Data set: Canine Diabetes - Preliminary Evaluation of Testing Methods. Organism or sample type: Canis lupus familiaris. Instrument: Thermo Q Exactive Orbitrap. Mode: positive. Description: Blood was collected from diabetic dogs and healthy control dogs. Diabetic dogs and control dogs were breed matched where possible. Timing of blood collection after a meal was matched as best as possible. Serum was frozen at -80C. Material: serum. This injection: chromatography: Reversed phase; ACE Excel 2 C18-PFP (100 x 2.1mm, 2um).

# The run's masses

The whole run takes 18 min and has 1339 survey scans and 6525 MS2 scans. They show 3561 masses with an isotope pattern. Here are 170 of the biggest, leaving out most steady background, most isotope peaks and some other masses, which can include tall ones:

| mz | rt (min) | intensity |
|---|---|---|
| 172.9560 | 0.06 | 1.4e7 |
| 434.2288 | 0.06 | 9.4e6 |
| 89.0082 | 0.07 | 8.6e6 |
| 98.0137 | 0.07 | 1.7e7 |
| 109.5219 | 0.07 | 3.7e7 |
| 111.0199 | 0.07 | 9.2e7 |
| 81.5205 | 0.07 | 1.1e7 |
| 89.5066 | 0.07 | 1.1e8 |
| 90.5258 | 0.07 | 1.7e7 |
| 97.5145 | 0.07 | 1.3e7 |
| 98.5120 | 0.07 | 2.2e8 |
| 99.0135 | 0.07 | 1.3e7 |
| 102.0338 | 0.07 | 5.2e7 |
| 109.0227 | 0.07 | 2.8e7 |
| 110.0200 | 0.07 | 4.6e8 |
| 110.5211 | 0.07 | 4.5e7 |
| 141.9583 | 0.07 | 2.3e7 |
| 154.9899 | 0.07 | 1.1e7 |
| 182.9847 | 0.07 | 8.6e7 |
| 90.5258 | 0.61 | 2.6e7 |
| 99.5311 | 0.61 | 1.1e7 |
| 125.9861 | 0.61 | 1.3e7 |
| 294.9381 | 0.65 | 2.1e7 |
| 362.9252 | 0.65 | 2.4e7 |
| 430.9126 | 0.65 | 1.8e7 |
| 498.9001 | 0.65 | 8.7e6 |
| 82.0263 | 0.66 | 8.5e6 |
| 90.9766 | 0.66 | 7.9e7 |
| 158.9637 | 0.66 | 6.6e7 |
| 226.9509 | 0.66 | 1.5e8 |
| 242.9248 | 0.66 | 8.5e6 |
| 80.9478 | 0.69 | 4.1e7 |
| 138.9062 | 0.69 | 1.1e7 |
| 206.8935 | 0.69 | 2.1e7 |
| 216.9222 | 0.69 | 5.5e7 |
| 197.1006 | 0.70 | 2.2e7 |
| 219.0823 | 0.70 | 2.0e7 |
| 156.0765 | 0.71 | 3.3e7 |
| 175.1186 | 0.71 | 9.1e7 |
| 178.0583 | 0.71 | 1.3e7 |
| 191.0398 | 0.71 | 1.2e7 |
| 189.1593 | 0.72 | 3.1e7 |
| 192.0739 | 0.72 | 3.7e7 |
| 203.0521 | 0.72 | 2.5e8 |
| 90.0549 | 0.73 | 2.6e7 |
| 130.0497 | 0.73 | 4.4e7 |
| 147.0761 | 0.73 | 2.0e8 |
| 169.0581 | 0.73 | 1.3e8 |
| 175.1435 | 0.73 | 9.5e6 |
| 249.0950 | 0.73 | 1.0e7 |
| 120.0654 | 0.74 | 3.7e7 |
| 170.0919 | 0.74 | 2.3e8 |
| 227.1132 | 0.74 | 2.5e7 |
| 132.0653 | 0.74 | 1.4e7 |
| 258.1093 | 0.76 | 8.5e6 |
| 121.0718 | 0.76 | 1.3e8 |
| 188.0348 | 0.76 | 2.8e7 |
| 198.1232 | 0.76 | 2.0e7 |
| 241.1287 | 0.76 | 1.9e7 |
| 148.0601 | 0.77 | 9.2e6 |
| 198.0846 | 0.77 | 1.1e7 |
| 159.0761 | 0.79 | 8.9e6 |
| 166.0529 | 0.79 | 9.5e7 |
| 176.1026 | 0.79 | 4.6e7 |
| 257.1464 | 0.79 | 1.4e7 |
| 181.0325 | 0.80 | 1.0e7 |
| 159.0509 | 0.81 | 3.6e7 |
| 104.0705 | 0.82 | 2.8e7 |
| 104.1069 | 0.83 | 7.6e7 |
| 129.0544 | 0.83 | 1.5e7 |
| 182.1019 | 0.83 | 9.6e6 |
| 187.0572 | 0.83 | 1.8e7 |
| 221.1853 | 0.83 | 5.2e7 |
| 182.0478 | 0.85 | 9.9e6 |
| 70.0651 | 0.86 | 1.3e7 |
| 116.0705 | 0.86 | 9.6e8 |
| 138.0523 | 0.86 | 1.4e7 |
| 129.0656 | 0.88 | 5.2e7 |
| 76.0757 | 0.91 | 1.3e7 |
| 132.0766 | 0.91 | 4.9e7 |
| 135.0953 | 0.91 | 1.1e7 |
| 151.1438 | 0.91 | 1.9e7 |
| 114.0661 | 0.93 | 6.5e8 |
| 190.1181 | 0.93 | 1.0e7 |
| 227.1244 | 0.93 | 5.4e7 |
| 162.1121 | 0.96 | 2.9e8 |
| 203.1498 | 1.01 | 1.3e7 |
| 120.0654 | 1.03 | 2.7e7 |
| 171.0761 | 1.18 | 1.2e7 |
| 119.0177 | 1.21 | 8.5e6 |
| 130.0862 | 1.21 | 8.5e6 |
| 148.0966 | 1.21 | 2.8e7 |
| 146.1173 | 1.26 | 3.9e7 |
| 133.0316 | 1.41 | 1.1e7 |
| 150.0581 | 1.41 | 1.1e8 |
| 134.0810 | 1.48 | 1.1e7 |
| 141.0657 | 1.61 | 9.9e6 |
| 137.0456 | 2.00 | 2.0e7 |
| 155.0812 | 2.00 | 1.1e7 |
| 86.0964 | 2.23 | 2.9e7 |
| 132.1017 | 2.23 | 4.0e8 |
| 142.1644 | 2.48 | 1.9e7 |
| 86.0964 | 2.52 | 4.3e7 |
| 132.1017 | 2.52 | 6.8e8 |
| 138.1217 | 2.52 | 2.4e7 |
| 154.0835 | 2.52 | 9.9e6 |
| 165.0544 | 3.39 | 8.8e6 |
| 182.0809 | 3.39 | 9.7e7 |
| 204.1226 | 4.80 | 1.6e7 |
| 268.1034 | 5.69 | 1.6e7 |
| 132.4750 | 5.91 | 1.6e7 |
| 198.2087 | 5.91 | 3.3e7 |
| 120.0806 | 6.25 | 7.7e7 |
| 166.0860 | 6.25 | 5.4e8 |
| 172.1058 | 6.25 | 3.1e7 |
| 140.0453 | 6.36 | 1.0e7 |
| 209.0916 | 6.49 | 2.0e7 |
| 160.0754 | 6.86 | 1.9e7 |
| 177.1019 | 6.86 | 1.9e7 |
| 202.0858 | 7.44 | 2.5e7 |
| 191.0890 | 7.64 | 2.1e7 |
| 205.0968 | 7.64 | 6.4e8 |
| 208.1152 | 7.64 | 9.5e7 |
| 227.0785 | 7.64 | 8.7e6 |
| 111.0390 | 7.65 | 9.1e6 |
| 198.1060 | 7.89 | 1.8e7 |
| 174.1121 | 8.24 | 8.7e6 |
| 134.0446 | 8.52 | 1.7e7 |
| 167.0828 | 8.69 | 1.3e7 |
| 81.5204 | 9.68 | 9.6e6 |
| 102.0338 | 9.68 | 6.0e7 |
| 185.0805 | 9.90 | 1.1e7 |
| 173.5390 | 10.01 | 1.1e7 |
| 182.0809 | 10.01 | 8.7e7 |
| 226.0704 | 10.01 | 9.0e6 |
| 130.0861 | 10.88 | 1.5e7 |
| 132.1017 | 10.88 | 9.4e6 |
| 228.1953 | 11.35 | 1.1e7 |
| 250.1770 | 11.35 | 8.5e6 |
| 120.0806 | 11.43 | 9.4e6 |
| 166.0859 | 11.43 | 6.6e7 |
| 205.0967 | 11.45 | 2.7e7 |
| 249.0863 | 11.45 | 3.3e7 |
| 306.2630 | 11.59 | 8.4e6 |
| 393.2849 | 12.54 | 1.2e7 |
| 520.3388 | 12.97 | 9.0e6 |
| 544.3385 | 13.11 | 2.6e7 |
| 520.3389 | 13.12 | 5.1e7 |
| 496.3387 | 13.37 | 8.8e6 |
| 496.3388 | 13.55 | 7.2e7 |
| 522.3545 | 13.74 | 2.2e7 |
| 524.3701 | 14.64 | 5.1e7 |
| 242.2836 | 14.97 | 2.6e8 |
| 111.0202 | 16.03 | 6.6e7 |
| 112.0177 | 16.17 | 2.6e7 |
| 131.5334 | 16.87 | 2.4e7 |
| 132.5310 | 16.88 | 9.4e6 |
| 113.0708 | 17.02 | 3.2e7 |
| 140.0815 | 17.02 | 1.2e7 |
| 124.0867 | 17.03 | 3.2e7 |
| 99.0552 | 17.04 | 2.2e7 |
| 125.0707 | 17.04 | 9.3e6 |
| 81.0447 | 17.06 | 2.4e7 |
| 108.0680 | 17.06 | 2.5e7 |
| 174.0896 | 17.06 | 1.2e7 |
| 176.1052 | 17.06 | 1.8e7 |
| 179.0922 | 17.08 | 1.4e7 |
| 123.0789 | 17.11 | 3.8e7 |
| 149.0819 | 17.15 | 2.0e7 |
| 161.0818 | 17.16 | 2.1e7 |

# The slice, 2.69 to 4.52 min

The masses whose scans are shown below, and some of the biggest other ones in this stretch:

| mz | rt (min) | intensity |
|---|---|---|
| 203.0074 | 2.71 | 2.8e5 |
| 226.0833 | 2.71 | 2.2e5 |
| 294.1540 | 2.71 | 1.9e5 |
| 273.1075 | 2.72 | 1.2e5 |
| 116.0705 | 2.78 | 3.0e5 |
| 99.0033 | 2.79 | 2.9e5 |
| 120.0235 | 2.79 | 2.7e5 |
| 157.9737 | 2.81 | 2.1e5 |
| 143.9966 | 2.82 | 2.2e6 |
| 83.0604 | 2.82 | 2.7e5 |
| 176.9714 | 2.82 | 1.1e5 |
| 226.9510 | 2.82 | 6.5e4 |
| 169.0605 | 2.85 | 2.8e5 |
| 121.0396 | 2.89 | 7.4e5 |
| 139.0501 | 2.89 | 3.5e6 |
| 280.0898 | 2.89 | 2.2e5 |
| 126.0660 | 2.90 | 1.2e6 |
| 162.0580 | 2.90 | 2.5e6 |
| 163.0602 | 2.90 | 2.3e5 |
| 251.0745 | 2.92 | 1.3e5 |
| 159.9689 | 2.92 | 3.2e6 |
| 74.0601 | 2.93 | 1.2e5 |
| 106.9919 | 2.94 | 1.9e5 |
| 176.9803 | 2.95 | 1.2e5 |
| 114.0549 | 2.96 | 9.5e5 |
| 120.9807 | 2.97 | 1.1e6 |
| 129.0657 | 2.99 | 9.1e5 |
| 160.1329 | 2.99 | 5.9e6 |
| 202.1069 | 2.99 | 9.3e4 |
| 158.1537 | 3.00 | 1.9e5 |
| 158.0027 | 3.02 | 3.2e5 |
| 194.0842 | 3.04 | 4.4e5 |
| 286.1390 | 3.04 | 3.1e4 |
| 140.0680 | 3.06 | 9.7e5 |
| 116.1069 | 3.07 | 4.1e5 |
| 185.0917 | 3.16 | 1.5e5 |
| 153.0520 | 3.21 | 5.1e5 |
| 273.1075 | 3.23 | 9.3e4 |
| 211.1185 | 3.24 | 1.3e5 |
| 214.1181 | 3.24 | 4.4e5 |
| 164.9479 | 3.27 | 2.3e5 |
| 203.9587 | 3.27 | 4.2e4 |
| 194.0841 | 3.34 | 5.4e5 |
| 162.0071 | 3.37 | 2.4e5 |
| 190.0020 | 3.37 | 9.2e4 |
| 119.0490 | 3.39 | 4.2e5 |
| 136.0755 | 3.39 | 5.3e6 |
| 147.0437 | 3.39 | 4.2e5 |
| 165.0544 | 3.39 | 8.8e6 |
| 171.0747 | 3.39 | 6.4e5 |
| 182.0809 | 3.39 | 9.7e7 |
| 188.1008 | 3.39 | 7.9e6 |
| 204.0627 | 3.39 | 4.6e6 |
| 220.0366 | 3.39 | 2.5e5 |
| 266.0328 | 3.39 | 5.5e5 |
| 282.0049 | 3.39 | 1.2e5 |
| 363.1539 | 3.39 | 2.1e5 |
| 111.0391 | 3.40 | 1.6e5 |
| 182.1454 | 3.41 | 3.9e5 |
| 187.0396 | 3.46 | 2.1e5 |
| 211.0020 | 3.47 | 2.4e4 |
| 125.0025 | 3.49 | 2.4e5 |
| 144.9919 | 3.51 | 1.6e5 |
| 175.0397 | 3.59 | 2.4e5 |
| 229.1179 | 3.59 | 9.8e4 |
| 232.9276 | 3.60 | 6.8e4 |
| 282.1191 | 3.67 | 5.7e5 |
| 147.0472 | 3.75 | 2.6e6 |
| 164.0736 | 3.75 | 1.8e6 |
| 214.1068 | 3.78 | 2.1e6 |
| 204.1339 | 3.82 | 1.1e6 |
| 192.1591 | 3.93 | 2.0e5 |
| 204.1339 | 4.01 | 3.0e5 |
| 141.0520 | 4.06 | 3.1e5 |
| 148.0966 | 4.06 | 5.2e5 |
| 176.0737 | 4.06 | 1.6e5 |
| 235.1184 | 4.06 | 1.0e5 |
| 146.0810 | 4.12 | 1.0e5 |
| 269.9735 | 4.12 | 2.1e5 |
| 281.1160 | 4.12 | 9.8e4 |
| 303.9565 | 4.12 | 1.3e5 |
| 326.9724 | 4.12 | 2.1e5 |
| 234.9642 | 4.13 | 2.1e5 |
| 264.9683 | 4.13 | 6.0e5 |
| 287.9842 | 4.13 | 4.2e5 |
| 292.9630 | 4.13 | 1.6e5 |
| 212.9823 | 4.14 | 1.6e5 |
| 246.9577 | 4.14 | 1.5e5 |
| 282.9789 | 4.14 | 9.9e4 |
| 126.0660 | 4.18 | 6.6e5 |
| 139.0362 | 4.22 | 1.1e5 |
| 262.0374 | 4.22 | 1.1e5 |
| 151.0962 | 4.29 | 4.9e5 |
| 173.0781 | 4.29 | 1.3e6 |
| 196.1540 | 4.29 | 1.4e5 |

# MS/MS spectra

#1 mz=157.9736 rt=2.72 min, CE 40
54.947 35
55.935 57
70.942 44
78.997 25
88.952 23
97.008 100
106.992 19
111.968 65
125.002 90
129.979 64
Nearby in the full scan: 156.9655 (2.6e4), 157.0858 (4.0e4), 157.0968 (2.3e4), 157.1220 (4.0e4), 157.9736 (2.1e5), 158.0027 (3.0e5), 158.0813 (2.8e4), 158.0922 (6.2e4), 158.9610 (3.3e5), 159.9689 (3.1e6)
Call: Reads as inorganic or metal-containing ion. The spectrum may be mixed.

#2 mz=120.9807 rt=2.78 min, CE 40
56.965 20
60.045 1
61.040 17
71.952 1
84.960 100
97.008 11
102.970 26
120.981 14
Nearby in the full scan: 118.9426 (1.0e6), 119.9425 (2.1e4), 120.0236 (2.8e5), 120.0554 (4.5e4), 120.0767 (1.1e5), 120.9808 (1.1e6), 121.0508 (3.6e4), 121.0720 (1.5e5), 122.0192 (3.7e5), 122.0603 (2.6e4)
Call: Reads as inorganic or metal-containing ion.

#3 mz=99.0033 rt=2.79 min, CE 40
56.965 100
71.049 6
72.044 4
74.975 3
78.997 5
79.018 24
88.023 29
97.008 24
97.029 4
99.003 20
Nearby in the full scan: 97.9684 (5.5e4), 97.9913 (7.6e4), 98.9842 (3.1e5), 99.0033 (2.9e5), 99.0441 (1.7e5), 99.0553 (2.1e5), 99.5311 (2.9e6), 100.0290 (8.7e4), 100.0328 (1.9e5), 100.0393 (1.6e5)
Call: No confident match or formula. The spectrum may be mixed.

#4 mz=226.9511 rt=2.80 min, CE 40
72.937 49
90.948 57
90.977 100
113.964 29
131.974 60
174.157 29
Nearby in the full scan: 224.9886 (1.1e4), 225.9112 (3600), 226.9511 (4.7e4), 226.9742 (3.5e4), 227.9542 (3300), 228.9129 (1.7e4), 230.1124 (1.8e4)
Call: Reads as salt cluster ion.

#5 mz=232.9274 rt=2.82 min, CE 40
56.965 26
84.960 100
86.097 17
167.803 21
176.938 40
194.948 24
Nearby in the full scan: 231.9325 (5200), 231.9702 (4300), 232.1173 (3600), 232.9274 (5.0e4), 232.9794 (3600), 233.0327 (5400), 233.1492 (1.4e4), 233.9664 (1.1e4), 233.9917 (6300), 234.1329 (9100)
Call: Reads as inorganic or metal-containing ion.

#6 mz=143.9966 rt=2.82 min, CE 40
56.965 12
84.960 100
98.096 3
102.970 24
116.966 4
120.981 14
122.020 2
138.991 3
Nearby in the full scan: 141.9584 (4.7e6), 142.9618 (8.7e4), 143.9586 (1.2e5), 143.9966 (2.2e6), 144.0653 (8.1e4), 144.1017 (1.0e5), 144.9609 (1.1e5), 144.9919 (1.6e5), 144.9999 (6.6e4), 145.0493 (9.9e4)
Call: Reads as inorganic or metal-containing ion.

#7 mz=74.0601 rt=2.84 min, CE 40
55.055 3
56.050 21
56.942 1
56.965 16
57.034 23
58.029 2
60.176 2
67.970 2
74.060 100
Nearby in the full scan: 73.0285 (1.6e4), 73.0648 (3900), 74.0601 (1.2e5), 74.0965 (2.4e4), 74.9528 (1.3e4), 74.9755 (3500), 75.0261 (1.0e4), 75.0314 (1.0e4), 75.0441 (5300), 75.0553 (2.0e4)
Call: Likely formula C3H7NO ([M+H]+, ion C3H8NO+).
Peaks:
m/z 56.050 C3H6N+ loss of H2O
m/z 57.034 C3H5O+ loss of NH3
m/z 58.029 C2H4NO+ loss of CH4
m/z 74.060 C3H8NO+ (precursor)
Possible structures for C3H7NO [M+H]+ (probability):
Aminoacetone, CC(=O)CN 43%
Propanamide, CCC(N)=O 4%
3-Aminopropanal, NCCC=O 3%
none of these 50%

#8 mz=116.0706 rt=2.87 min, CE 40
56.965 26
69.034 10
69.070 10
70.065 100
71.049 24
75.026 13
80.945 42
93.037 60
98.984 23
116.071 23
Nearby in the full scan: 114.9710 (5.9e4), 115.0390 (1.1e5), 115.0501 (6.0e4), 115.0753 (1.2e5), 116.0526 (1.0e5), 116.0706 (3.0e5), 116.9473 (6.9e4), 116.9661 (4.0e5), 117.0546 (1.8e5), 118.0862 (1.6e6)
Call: Ion formula probably C5H10NO2+.

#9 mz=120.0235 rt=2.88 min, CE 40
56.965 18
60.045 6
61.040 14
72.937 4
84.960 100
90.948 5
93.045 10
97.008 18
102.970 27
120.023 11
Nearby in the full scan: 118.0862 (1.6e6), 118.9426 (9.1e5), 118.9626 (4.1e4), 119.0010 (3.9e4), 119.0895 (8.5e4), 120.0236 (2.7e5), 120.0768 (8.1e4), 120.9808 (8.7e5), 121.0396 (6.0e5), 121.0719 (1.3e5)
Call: Reads as inorganic or metal-containing ion.

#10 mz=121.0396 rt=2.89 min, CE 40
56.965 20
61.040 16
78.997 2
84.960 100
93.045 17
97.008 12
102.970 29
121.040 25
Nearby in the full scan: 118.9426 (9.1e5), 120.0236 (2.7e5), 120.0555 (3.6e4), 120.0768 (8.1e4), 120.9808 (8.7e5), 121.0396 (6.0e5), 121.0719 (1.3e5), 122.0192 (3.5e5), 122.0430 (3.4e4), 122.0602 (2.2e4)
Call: Ion formula probably C6H5N2O+. Some main peaks are unassigned, so the spectrum may be mixed. The spectrum may be mixed.

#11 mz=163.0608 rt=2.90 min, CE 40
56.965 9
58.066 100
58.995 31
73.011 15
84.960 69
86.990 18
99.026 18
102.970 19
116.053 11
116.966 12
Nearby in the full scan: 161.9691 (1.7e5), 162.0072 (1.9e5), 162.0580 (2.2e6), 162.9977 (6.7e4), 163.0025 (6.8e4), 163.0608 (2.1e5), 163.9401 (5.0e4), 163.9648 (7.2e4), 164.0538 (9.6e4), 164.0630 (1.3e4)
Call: No annotation.

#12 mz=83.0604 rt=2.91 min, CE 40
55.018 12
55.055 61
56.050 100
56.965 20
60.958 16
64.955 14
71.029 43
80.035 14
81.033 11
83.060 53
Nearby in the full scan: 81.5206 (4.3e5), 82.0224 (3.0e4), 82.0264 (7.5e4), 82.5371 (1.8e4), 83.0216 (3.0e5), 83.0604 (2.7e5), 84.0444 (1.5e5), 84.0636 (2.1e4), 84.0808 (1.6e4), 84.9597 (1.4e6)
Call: Likely formula C4H6N2 ([M+H]+, ion C4H7N2+). The spectrum may be mixed.

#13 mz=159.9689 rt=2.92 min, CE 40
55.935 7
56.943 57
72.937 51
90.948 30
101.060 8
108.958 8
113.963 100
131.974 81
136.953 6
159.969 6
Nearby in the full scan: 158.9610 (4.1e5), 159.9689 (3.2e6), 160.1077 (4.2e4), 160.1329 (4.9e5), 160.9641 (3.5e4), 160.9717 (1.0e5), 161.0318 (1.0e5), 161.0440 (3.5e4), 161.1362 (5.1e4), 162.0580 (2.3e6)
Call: Reads as inorganic or metal-containing ion.

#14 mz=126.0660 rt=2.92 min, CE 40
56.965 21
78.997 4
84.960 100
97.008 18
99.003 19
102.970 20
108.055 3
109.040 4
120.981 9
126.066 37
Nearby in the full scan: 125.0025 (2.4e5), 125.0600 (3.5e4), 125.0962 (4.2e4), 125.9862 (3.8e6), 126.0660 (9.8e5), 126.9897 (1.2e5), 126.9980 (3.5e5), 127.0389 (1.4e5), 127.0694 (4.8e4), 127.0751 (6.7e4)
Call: Ion formula probably C5H8N3O+. Some main peaks are unassigned, so the spectrum may be mixed. The spectrum may be mixed.

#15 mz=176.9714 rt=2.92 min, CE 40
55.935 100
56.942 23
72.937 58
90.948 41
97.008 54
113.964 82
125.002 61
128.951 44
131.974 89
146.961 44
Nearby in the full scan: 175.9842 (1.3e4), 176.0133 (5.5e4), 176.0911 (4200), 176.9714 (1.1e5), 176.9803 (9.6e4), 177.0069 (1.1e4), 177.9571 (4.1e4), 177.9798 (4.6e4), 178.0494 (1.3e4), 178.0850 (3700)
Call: Reads as inorganic or metal-containing ion. The spectrum may be mixed.

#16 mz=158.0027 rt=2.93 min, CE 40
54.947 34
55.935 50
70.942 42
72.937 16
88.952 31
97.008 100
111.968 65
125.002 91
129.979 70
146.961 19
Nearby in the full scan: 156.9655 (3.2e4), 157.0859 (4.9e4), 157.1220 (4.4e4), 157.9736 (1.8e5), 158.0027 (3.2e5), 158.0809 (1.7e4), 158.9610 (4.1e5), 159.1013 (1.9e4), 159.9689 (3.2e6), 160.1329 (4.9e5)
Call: Reads as inorganic or metal-containing ion.

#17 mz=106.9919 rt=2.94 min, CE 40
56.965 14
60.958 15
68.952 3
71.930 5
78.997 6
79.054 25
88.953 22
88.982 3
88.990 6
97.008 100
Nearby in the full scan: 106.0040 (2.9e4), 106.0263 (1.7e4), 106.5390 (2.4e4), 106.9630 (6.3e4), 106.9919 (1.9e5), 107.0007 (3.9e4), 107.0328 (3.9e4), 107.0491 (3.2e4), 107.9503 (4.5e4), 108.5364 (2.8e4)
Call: Reads as aluminium adduct ion (AlCH4O4+). The spectrum may be mixed.

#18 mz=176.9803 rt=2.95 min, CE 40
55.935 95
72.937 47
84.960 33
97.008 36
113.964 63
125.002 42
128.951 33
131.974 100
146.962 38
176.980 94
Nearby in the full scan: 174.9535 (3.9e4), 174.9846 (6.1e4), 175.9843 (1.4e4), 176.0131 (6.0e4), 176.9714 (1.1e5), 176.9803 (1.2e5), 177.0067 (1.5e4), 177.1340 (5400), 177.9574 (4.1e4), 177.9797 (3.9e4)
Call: Reads as inorganic or metal-containing ion. The spectrum may be mixed.

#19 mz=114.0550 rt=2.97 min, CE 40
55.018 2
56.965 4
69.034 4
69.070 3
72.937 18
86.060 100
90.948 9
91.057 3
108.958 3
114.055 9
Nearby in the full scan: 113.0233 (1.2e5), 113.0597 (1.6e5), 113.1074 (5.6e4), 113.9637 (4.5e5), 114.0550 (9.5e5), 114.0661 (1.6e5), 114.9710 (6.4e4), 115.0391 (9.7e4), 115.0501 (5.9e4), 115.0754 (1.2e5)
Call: Likely formula C5H7NO2 ([M+H]+, ion C5H8NO2+).
Peaks:
m/z 86.060 C4H8NO+ loss of CO
m/z 114.055 C5H8NO2+ (precursor)
Possible structures (probability):
Glutarimide, O=C1CCCC(=O)N1 as [M+H]+ 20%
3-methyl-1H-pyrrole-2,5-diol, Cc1cc(O)[nH]c1O as [M+H]+ 7%
5-aminolevulinic acid, NCC(=O)CCC(=O)O as [M+H-H2O]+ 4%
none of these 69%

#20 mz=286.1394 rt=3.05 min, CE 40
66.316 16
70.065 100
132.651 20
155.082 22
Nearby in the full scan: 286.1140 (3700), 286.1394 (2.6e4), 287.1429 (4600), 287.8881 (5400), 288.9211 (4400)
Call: Ion formula probably C12H20N3O5+. A better scan would help confirm this.
Peaks:
m/z 70.065 C4H8N+
m/z 155.082 C7H11N2O2+
Possible structures for C12H19N3O5 [M+H]+ (probability):
Glycyl-prolyl-hydroxyproline, NCC(=O)N1CCCC1C(=O)N1CC(O)CC1C(=O)O 35%
Gly-Pro-Hyp, NCC(=O)N1CCCC1C(=O)N1CCC(O)C1C(=O)O 13%
none of these 52%

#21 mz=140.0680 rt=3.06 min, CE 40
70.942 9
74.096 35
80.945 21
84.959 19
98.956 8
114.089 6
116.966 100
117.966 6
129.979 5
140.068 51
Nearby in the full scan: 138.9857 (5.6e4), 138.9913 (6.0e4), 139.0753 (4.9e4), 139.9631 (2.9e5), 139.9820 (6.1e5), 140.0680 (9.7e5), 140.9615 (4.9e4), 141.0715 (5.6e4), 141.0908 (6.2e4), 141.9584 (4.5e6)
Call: Reads as inorganic or metal-containing ion.

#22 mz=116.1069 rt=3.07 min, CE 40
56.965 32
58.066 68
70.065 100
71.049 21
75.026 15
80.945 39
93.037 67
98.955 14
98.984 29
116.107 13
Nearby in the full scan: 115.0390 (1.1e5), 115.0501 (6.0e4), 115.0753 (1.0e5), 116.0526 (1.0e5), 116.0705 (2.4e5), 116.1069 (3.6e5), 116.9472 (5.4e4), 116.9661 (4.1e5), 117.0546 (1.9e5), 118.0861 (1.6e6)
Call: The ion is C6H14NO+. The spectrum may be mixed.

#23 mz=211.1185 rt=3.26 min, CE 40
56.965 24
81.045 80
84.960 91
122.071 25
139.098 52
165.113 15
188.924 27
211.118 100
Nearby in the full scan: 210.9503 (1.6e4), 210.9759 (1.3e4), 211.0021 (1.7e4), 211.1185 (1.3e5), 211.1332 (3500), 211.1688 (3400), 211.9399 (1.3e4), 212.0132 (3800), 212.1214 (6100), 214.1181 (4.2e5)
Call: Ion formula probably C9H15N4O2+. This spectrum alone may not be enough to confirm it.
Peaks:
m/z 81.045 C4H5N2+
m/z 122.071 C6H8N3+ loss of C3H7NO2
m/z 139.098 C6H11N4+ loss of C3H4O2
m/z 165.113 C8H13N4+ loss of CH2O2
m/z 211.118 C9H15N4O2+ (precursor)
Possible structures for C9H14N4O2 [M+H]+ (probability):
Cc1ncc(CNC(=O)C(C)O)c(N)n1 (in silico) 14%
none of these 86%

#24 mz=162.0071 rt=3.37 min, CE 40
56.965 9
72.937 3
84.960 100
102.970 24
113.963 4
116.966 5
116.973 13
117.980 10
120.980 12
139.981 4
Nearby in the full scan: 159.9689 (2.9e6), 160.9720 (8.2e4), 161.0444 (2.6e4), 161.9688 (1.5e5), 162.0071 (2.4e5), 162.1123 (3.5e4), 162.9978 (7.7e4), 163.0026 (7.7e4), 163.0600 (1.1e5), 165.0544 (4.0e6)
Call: Reads as inorganic or metal-containing ion.

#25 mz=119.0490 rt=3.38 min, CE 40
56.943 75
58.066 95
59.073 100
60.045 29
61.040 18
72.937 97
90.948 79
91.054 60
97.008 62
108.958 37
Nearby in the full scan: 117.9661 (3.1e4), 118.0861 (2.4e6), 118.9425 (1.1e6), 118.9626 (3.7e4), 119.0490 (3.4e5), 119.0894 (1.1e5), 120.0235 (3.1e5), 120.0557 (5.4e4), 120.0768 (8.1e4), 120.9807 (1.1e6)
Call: The ion is C8H7O+. Another ion of the same compound would help confirm this. The spectrum may be mixed.

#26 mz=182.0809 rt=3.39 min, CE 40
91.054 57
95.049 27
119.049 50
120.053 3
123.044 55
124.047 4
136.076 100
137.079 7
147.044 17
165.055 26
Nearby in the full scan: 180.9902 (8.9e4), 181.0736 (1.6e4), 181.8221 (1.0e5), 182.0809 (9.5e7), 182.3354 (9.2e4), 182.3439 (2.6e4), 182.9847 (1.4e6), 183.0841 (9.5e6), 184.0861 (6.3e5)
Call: Level 2: Tyrosine | C9H11NO3 | [M+H]+ | C(c1ccc(O)cc1)C(N)C(=O)O. (Organic acids and derivatives / Carboxylic acids and derivatives).
Peaks:
m/z 91.054 C7H7+ loss of C2H5NO3
m/z 95.049 C6H7O+ loss of C3H5NO2
m/z 119.049 C8H7O+ loss of CH5NO2
m/z 123.044 C7H7O2+ loss of C2H5NO
m/z 136.076 C8H10NO+ loss of CH2O2
m/z 147.044 C9H7O2+ loss of H2O + NH3
m/z 165.055 C9H9O3+ loss of NH3

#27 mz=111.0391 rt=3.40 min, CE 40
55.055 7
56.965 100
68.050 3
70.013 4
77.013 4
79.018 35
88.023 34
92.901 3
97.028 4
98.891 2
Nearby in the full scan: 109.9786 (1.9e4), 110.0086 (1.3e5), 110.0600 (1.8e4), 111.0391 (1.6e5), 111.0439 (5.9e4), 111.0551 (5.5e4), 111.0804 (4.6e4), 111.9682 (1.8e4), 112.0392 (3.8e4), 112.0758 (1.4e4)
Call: Not annotated. The spectrum may be mixed.

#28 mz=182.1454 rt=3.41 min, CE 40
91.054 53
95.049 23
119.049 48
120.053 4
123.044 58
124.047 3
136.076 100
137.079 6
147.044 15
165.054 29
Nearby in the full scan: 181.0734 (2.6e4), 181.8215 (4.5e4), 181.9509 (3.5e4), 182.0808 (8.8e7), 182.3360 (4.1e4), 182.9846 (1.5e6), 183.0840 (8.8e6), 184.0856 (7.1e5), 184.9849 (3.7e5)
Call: Unassigned. The spectrum may be mixed.

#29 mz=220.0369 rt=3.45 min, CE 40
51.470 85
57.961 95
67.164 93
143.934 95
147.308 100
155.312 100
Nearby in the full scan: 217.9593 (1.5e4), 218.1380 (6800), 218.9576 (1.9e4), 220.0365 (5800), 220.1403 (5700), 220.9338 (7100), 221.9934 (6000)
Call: Comes out with scan 26, and together they fit one molecule, C9H11NO3, as [M+H]+ there and [M+K]+ here. So this ion is probably C9H11KNO3+.

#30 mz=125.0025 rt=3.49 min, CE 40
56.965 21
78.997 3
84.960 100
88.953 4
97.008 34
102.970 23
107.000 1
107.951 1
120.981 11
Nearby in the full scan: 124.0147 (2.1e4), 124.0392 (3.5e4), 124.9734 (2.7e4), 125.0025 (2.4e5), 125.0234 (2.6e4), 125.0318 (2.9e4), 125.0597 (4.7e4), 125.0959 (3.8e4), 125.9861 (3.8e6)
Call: Reads as inorganic or metal-containing ion.

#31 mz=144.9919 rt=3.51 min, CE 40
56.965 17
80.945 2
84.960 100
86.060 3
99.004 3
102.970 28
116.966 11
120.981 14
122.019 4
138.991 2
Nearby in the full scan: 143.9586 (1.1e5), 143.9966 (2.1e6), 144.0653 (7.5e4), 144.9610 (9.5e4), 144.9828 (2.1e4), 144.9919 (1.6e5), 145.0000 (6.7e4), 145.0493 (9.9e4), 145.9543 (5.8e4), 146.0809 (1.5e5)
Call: Reads as inorganic or metal-containing ion. The spectrum may be mixed.

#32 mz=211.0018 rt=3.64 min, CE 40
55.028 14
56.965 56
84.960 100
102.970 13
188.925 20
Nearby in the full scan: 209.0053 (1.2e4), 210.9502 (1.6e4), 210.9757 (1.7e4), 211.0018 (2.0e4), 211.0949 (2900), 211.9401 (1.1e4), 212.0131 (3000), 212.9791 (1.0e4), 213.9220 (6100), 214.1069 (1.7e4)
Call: Reads as inorganic or metal-containing ion. The spectrum may be mixed.

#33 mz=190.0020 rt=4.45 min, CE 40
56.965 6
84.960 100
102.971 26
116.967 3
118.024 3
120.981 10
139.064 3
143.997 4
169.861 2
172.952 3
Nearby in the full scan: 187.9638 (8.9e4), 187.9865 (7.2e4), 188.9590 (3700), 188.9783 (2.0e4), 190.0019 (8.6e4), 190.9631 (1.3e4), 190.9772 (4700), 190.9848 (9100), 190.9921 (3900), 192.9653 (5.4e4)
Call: Reads as inorganic or metal-containing ion.

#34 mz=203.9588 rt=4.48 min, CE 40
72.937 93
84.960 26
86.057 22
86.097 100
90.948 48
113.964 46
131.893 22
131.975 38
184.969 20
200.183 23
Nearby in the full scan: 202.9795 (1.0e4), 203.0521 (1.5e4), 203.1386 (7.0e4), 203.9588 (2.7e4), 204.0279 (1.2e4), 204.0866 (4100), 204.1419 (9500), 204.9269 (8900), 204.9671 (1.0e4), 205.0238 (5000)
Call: Reads as inorganic or metal-containing ion. The spectrum may be mixed.

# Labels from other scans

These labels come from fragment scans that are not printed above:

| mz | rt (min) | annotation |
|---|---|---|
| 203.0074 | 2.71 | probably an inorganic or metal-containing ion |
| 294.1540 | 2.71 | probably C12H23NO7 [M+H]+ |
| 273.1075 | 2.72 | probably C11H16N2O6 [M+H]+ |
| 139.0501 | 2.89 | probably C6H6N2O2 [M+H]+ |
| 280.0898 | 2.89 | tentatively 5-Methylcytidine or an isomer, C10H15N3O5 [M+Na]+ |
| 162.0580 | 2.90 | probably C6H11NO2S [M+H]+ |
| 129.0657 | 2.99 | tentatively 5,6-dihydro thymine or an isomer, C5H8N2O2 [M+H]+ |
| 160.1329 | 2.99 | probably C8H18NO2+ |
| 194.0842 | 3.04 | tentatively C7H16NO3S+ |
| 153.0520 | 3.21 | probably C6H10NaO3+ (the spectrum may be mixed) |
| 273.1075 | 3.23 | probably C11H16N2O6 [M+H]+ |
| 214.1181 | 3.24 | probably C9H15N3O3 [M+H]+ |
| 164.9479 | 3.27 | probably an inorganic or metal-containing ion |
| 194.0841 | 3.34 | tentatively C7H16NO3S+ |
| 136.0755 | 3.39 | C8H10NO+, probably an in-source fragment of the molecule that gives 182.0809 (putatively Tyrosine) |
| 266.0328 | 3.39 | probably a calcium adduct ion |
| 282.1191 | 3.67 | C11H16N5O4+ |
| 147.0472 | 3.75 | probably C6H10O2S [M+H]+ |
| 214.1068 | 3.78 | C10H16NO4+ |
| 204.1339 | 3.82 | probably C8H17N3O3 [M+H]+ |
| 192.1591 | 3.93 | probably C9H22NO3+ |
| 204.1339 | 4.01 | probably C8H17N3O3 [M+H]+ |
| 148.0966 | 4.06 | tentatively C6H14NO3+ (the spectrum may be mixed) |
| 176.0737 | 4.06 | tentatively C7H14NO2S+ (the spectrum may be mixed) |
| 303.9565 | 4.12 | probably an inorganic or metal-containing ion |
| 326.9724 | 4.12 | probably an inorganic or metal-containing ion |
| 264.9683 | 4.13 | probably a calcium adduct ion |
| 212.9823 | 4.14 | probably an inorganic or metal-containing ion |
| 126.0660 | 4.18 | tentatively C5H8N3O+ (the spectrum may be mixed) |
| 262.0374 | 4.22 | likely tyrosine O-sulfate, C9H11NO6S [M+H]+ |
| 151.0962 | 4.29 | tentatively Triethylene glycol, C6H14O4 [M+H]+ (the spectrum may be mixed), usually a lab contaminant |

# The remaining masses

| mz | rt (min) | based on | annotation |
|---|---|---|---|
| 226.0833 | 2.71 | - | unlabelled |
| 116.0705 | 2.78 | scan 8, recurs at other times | tentatively C5H10NO2+ (perhaps background, or a peak's tail) |
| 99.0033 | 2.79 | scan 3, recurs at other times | unlabelled (perhaps background, or a peak's tail) |
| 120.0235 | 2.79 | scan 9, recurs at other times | probably an inorganic or metal-containing ion (perhaps background, or a peak's tail) |
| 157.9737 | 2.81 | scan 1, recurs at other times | probably an inorganic or metal-containing ion (perhaps background, or a peak's tail) |
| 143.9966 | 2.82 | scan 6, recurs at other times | probably an inorganic or metal-containing ion (perhaps background, or a peak's tail) |
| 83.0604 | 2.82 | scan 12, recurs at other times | probably C4H6N2 [M+H]+ (the spectrum may be mixed) (perhaps background, or a peak's tail) |
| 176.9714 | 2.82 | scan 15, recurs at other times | probably an inorganic or metal-containing ion (perhaps background, or a peak's tail) |
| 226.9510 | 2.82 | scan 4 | probably a salt cluster ion |
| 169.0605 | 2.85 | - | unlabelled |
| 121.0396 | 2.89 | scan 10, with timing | probably [M+H-H2O]+ of the molecule that gives 139.0501 (C6H6N2O2) |
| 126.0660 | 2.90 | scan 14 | tentatively C5H8N3O+ (the spectrum may be mixed) |
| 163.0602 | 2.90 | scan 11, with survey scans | probably an isotope peak of 162.0580 |
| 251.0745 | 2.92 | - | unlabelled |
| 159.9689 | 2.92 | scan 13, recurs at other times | probably an inorganic or metal-containing ion (perhaps background, or a peak's tail) |
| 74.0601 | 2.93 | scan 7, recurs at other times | probably C3H7NO [M+H]+ (perhaps background, or a peak's tail) |
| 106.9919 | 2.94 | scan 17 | probably an aluminium adduct ion |
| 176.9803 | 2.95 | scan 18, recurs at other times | probably an inorganic or metal-containing ion (perhaps background, or a peak's tail) |
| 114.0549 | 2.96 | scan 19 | probably C5H7NO2 [M+H]+ |
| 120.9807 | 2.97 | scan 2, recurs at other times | probably an inorganic or metal-containing ion (perhaps background, or a peak's tail) |
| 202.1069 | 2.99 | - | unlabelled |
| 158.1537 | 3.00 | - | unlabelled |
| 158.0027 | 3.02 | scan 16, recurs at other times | probably an inorganic or metal-containing ion (perhaps background, or a peak's tail) |
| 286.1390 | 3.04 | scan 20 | tentatively C12H20N3O5+ |
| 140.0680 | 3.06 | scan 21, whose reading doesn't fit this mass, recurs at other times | unlabelled (perhaps background, or a peak's tail) |
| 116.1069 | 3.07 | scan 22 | probably C6H14NO+ (the spectrum may be mixed) |
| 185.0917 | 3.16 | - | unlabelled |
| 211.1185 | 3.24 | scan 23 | tentatively C9H15N4O2+ |
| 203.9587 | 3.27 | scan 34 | probably an inorganic or metal-containing ion |
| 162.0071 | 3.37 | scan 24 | probably an inorganic or metal-containing ion |
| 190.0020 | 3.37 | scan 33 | probably an inorganic or metal-containing ion |
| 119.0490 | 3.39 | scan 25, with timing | C8H7O+, probably an in-source fragment of the molecule that gives 182.0809 (putatively Tyrosine) |
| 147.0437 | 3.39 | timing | probably an in-source fragment of the molecule that gives 182.0809 (putatively Tyrosine) |
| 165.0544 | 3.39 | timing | probably [M+H-NH3]+ of the molecule that gives 182.0809 (putatively Tyrosine) |
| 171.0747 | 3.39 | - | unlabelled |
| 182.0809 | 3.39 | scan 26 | putatively Tyrosine, C9H11NO3 [M+H]+ |
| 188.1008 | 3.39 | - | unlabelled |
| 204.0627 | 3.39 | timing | probably [M+Na]+ of the molecule that gives 182.0809 (putatively Tyrosine) |
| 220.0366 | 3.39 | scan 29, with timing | probably [M+K]+ of the molecule that gives 182.0809 (putatively Tyrosine) |
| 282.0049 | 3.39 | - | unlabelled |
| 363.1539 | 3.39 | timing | probably [2M+H]+ of the molecule that gives 182.0809 (putatively Tyrosine) |
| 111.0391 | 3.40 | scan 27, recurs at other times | unlabelled (perhaps background, or a peak's tail) |
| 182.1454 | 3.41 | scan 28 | unlabelled |
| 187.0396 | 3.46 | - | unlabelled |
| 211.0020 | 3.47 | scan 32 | probably an inorganic or metal-containing ion |
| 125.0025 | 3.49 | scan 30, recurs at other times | probably an inorganic or metal-containing ion (perhaps background, or a peak's tail) |
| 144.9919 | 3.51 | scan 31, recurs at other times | probably an inorganic or metal-containing ion (perhaps background, or a peak's tail) |
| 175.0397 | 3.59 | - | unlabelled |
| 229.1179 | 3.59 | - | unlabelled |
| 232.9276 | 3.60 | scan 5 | probably an inorganic or metal-containing ion |
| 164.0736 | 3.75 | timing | probably [M+NH4]+ of the molecule that gives 147.0472 (C6H10O2S) |
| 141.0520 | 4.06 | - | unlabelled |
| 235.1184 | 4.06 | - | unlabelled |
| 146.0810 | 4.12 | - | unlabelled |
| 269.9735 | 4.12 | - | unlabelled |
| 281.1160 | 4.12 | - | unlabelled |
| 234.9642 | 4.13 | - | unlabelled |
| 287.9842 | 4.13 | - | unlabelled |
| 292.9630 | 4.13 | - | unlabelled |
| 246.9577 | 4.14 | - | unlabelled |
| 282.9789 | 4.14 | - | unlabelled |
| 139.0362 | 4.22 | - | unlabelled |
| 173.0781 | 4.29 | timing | probably [M+Na]+ of the molecule that gives 151.0962 (tentatively Triethylene glycol), usually a lab contaminant |
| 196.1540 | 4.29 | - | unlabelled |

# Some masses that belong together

- At 2.89 min, 2 masses probably come from one molecule, C6H6N2O2: 139.0501 [M+H]+ and 121.0396 [M+H-H2O]+.
- At 3.39 min, 8 masses probably come from one molecule, putatively Tyrosine (C9H11NO3): 182.0809 [M+H]+, 204.0627 [M+Na]+, 220.0366 [M+K]+, 363.1539 [2M+H]+, 165.0544 [M+H-NH3]+, 119.0490 fragment, 136.0755 fragment and 147.0437 fragment.
- At 3.75 min, 2 masses probably come from one molecule, C6H10O2S: 147.0472 [M+H]+ and 164.0736 [M+NH4]+.
- At 4.29 min, 2 masses probably come from one molecule, tentatively Triethylene glycol (C6H14O4), usually a lab contaminant: 151.0962 [M+H]+ and 173.0781 [M+Na]+.